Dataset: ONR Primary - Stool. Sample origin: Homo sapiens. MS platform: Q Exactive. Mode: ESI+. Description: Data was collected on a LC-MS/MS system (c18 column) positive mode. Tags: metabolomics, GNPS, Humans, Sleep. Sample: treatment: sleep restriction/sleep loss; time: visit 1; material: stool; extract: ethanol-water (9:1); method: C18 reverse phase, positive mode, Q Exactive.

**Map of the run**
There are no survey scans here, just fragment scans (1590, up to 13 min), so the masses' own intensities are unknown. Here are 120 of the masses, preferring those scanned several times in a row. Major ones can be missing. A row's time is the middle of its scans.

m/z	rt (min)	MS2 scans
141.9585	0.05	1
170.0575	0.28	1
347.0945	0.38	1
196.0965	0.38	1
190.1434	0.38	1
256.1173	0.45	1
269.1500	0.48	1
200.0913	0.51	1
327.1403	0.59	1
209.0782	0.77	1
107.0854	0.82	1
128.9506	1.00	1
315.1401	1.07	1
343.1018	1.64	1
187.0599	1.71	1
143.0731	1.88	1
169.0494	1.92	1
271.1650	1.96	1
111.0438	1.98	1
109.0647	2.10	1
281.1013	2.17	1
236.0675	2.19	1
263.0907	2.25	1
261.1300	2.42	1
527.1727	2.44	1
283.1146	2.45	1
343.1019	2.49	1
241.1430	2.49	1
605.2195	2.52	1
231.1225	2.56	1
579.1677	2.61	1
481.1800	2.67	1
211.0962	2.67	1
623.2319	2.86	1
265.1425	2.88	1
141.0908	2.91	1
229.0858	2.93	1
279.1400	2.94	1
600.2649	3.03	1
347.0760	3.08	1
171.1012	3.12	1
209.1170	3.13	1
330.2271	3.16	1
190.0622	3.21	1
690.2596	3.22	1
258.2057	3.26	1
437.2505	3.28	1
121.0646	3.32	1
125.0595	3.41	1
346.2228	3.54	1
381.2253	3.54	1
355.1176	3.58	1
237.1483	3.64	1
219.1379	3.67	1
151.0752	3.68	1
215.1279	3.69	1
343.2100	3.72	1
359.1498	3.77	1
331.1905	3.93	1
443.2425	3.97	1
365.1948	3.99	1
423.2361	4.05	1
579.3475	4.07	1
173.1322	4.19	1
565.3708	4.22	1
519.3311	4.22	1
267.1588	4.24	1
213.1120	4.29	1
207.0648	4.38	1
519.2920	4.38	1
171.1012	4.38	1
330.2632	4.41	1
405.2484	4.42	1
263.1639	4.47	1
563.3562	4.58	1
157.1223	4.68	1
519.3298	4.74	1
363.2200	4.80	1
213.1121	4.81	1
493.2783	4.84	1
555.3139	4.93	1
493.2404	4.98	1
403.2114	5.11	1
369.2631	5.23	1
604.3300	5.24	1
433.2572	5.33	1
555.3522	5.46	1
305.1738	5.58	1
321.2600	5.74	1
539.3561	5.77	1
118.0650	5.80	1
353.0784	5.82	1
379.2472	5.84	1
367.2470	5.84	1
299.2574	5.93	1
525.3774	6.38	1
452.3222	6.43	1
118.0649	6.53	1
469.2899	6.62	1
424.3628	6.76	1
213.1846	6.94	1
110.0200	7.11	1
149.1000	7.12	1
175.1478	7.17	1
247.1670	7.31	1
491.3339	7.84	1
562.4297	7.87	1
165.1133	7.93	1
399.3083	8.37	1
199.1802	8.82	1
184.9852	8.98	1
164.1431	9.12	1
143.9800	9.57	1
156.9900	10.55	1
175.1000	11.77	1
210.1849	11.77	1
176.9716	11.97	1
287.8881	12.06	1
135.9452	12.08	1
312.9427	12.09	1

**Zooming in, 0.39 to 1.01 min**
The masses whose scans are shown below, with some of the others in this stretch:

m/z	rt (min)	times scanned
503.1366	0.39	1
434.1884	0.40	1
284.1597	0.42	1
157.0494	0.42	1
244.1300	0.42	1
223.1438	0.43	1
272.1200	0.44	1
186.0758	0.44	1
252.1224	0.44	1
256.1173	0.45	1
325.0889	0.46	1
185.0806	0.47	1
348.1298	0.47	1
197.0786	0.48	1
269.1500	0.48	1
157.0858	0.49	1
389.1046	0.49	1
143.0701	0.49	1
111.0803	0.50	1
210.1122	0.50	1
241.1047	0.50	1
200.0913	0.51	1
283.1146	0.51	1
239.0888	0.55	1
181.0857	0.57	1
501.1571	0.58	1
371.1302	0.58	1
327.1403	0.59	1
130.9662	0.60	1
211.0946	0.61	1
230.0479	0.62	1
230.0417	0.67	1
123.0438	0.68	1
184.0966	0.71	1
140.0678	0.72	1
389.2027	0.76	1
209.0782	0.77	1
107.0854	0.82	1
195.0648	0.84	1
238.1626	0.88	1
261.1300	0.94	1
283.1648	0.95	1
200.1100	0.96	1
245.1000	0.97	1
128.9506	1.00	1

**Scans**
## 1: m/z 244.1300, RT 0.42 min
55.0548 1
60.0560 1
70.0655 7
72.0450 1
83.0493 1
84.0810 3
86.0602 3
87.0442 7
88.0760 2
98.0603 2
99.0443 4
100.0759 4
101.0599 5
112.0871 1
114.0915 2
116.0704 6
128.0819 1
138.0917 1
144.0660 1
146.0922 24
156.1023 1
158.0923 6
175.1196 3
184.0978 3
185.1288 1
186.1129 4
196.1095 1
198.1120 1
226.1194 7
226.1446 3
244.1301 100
Best ion formula, uncertain: C10H18N3O4+.
Peaks:
244.1301 C10H18N3O4+ (precursor)
226.1194 C10H16N3O3+ loss of H2O
186.1129 C9H16NO3+ loss of CH2N2O
185.1288 C9H17N2O2+ loss of CHNO2
158.0923 C6H12N3O2+ loss of C4H6O2
156.1023 C8H14NO2+ loss of C2H4N2O2
146.0922 C5H12N3O2+ loss of C5H6O2
144.0660 C6H10NO3+ loss of C4H8N2O
138.0917 C8H12NO+ loss of C2H6N2O3
128.0819 C5H10N3O+ loss of C5H8O3
116.0704 C5H10NO2+ loss of C5H8N2O2
114.0915 C6H12NO+ loss of C4H6N2O3
112.0871 C5H10N3+ loss of C5H8O4
101.0599 C5H9O2+ loss of C5H9N3O2
100.0759 C5H10NO+ loss of C5H8N2O3
99.0443 C5H7O2+ loss of C5H11N3O2
98.0603 C5H8NO+ loss of C5H10N2O3
88.0760 C4H10NO+ loss of C6H8N2O3
87.0442 C4H7O2+ loss of C6H11N3O2
86.0602 C4H8NO+ loss of C6H10N2O3
84.0810 C5H10N+ loss of C5H8N2O4
83.0493 C5H7O+ loss of C5H11N3O3
72.0450 C3H6NO+ loss of C7H12N2O3
70.0655 C4H8N+ loss of C6H10N2O4
55.0548 C4H7+ loss of C6H11N3O4

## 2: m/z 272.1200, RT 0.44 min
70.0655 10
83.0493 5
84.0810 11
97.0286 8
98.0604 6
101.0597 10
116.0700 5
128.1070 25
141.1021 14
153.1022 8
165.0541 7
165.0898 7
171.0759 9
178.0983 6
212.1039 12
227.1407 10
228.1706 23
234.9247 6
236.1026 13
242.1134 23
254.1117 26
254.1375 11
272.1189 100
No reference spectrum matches. Formula: undetermined. By mass alone: 141.1021 C7H13N2O+, 101.0597 C5H9O2+, 84.0810 C5H10N+, 83.0493 C5H7O+, 70.0655 C4H8N+. Often a marker: 84.0810 (lysine or pipecolate immonium), 70.0655 (proline immonium); isomers are possible.

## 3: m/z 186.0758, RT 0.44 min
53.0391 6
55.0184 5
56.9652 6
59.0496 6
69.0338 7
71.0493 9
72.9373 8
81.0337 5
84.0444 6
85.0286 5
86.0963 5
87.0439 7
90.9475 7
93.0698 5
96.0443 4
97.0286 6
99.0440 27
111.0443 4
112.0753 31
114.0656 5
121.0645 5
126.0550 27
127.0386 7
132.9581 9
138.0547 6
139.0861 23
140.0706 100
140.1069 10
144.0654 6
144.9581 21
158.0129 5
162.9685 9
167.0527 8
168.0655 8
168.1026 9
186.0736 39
C8H12NO4+; most likely C8H11NO4 as [M+H]+. No structure assigned.
Peaks:
168.0655 C8H10NO3+ loss of H2O
144.0654 C6H10NO3+ loss of C2H2O
140.0706 C7H10NO2+ loss of CH2O2
138.0547 C7H8NO2+ loss of CH4O2
127.0386 C6H7O3+ loss of C2H5NO
126.0550 C6H8NO2+ loss of C2H4O2
112.0753 C6H10NO+ loss of C2H2O3
111.0443 C6H7O2+ loss of C2H5NO2
99.0440 C5H7O2+ loss of C3H5NO2
97.0286 C5H5O2+ loss of C3H7NO2
96.0443 C5H6NO+ loss of C3H6O3
93.0698 C7H9+ loss of CH3NO4
87.0439 C4H7O2+ loss of C4H5NO2
86.0963 C5H12N+ loss of C3O4
85.0286 C4H5O2+ loss of C4H7NO2
84.0444 C4H6NO+ loss of C4H6O3
81.0337 C5H5O+ loss of C3H7NO3
71.0493 C4H7O+ loss of C4H5NO3
69.0338 C4H5O+ loss of C4H7NO3
59.0496 C3H7O+ loss of C5H5NO3
55.0184 C3H3O+ loss of C5H9NO3
53.0391 C4H5+ loss of C4H7NO4

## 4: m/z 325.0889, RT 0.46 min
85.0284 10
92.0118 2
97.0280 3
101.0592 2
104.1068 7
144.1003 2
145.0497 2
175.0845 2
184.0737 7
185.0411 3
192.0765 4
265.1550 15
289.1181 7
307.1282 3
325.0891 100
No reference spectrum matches. Formula: undetermined. By mass alone: 145.0497 C6H9O4+, 104.1068 C5H14NO+, 101.0592 C5H9O2+, 97.0280 C5H5O2+, 85.0284 C4H5O2+. Often a marker: 104.1068 (choline); isomers are possible.

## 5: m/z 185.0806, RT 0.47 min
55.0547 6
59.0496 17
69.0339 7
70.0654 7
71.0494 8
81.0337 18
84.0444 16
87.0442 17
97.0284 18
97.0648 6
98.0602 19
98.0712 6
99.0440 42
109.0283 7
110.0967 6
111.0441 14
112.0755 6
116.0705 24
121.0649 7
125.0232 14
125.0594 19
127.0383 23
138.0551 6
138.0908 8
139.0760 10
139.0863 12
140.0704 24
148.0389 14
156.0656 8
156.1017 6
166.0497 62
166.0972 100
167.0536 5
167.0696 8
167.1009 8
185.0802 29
C9H13O4+; most likely C9H12O4 as [M+H]+. No structure assigned.

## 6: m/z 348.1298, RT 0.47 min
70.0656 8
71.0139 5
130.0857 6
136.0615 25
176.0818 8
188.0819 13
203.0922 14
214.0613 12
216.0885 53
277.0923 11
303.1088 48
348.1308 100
[M+H]+ of C15H17N5O5; best candidate, uncertain: Kinetin Riboside, OCC1OC(n2cnc3c(NCc4ccco4)ncnc32)C(O)C1O.
Peaks:
348.1308 C15H18N5O5+ (precursor)
303.1088 C14H15N4O4+ loss of CH3NO
277.0923 C12H13N4O4+ loss of C3H5NO
216.0885 C10H10N5O+ loss of C5H8O4
214.0613 C11H8N3O2+ loss of C4H10N2O3
188.0819 C10H10N3O+ loss of C5H8N2O4
176.0818 C9H10N3O+ loss of C6H8N2O4
136.0615 C5H6N5+
130.0857 C6H12NO2+
70.0656 C4H8N+
Structure candidates for C15H17N5O5 [M+H]+, most likely first:
Kinetin Riboside, OCC1OC(n2cnc3c(NCc4ccco4)ncnc32)C(O)C1O, p=67%
not listed, p=33%

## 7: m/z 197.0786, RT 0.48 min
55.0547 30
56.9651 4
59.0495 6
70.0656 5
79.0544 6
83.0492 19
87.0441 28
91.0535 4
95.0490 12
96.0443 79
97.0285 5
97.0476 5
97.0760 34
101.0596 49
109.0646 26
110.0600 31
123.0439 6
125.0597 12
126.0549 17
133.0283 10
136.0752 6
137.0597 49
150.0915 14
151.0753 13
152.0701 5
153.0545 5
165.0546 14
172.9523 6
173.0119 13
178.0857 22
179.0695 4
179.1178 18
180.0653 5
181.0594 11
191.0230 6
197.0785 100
Best ion formula, uncertain: C8H14NaO4+. This spectrum alone may not be enough to confirm it.

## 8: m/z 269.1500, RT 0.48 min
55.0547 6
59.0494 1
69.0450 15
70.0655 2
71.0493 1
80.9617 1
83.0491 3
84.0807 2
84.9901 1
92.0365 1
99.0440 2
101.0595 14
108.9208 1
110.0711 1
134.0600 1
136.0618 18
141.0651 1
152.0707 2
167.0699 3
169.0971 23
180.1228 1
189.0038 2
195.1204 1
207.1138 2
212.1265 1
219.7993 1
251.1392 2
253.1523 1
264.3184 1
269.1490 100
Best ion formula, uncertain: C13H21N2O4+. This scan alone may not settle the call.
Peaks:
269.1490 C13H21N2O4+ (precursor)
251.1392 C13H19N2O3+ loss of H2O
180.1228 C7H18NO4+ loss of C6H3N
169.0971 C8H13N2O2+ loss of C5H8O2
167.0699 C9H11O3+ loss of C4H10N2O
152.0707 C8H10NO2+ loss of C5H11NO2
141.0651 C6H9N2O2+ loss of C7H12O2
134.0600 C8H8NO+ loss of C5H13NO3
101.0595 C5H9O2+ loss of C8H12N2O2
99.0440 C5H7O2+ loss of C8H14N2O2
84.0807 C5H10N+ loss of C8H11NO4
83.0491 C5H7O+ loss of C8H14N2O3
70.0655 C4H8N+ loss of C9H13NO4
69.0450 C3H5N2+
59.0494 C3H7O+
55.0547 C4H7+

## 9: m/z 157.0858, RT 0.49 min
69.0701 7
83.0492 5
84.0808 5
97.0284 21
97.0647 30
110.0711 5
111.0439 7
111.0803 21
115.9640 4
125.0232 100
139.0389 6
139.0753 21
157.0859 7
C8H13O3+; most likely C8H12O3 as [M+H]+. No structure assigned.

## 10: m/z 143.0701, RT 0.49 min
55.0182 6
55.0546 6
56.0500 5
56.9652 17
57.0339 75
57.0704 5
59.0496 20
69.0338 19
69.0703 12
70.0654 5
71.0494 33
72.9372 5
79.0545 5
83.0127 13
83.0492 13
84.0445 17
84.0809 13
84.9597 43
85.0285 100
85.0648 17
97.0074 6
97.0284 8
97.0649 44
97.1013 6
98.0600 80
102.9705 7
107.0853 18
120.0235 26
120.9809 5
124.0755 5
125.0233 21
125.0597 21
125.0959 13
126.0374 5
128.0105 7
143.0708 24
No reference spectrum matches. Formula: undetermined. Precursor loses H2O to 125.0597, CH2O2 to 97.0649, C2H4O2 to 83.0492, C2H2O3 to 69.0703. By mass alone: 125.0597 C7H9O2+, 98.0600 C5H8NO+, 97.0649 C6H9O+, 97.0284 C5H5O2+, 85.0648 C5H9O+, 85.0285 C4H5O2+, 84.0445 C4H6NO+, 83.0492 C5H7O+, 83.0127 C4H3O2+, 79.0545 C6H7+, 71.0494 C4H7O+, 70.0654 C4H8N+, 69.0703 C5H9+, 69.0338 C4H5O+, 59.0496 C3H7O+, 57.0339 C3H5O+, 55.0546 C4H7+, 55.0182 C3H3O+. Often a marker: 84.0445 (glutamate or glutamine fragment); isomers are possible.

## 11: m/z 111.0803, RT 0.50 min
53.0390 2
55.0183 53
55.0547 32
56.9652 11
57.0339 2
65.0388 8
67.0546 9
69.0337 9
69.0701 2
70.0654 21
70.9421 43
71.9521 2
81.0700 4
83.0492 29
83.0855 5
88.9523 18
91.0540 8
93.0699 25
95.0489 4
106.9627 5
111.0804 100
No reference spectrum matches. Formula: undetermined. Precursor loses H2O to 93.0699, C2H4 to 83.0492, C3H6 to 69.0337, C4H8 to 55.0183. By mass alone: 95.0489 C6H7O+, 93.0699 C7H9+, 83.0855 C6H11+, 83.0492 C5H7O+, 81.0700 C6H9+, 70.0654 C4H8N+, 69.0337 C4H5O+, 67.0546 C5H7+, 65.0388 C5H5+, 55.0547 C4H7+, 55.0183 C3H3O+. Often a marker: 70.0654 (proline immonium); isomers are possible.

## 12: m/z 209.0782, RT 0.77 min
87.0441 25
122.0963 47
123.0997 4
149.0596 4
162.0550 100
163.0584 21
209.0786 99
Ion formula C9H14NaO4+; adduct and structure open. Another ion of the same compound would help confirm this.

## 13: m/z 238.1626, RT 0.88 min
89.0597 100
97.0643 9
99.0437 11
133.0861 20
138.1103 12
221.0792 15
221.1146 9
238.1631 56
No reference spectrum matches. Formula: undetermined.

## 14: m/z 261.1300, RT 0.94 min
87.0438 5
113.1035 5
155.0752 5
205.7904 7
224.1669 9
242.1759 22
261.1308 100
Ion formula C10H22NaO6+; adduct and structure open. Another ion of the same compound would help confirm this.

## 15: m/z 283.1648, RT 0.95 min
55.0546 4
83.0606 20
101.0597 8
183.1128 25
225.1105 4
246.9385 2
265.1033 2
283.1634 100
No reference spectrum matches. Candidate ion formulas, none certain: C14H23N2O4+ 0.85. If right, neutral C14H22N2O4, [M+H]+. Assuming C14H23N2O4+: assigned product ions: 183.1128 C9H15N2O2+, 101.0597 C5H9O2+, 83.0606 C4H7N2+, 55.0546 C4H7+.

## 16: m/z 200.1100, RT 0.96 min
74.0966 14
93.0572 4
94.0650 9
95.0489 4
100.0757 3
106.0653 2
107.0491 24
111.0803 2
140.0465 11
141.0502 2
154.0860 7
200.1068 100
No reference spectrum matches. Formula: undetermined. By mass alone: 111.0803 C7H11O+, 100.0757 C5H10NO+, 95.0489 C6H7O+, 94.0650 C6H8N+, 74.0966 C4H12N+.

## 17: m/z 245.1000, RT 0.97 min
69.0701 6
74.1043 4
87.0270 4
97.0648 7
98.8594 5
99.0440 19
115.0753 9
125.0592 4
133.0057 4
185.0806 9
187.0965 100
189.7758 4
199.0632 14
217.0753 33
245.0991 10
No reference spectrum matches. Formula: undetermined. By mass alone: 115.0753 C6H11O2+, 99.0440 C5H7O2+, 97.0648 C6H9O+, 69.0701 C5H9+.

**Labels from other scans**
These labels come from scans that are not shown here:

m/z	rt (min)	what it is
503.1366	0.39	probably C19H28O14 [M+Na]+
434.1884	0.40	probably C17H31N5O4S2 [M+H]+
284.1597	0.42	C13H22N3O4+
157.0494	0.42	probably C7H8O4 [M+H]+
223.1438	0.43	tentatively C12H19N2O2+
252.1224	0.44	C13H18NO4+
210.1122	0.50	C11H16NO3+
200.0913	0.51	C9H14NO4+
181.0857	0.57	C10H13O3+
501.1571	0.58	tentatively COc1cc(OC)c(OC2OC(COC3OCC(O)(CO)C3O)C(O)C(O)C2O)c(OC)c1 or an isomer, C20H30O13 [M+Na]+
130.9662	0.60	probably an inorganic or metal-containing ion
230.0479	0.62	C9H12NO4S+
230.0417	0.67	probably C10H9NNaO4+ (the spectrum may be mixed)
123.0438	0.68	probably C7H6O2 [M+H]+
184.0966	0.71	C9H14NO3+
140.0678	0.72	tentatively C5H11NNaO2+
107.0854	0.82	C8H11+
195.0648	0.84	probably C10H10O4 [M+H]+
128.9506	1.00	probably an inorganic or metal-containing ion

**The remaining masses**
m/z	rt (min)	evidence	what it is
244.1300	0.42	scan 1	tentatively C10H18N3O4+
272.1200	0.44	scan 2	no label
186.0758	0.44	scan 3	probably C8H11NO4 [M+H]+
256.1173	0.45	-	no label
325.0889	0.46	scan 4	no label
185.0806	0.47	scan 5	probably C9H12O4 [M+H]+
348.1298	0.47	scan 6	tentatively Kinetin Riboside, C15H17N5O5 [M+H]+
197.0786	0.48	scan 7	tentatively C8H14NaO4+
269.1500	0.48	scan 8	tentatively C13H21N2O4+
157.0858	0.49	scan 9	probably C8H12O3 [M+H]+
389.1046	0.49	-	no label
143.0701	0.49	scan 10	no label
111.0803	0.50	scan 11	no label
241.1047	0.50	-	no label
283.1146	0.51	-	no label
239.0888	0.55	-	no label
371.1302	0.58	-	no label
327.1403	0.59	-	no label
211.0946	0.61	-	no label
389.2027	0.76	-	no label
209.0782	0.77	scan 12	probably C9H14NaO4+
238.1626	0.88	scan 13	no label
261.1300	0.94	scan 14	probably C10H22NaO6+
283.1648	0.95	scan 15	no label
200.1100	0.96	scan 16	no label
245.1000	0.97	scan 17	no label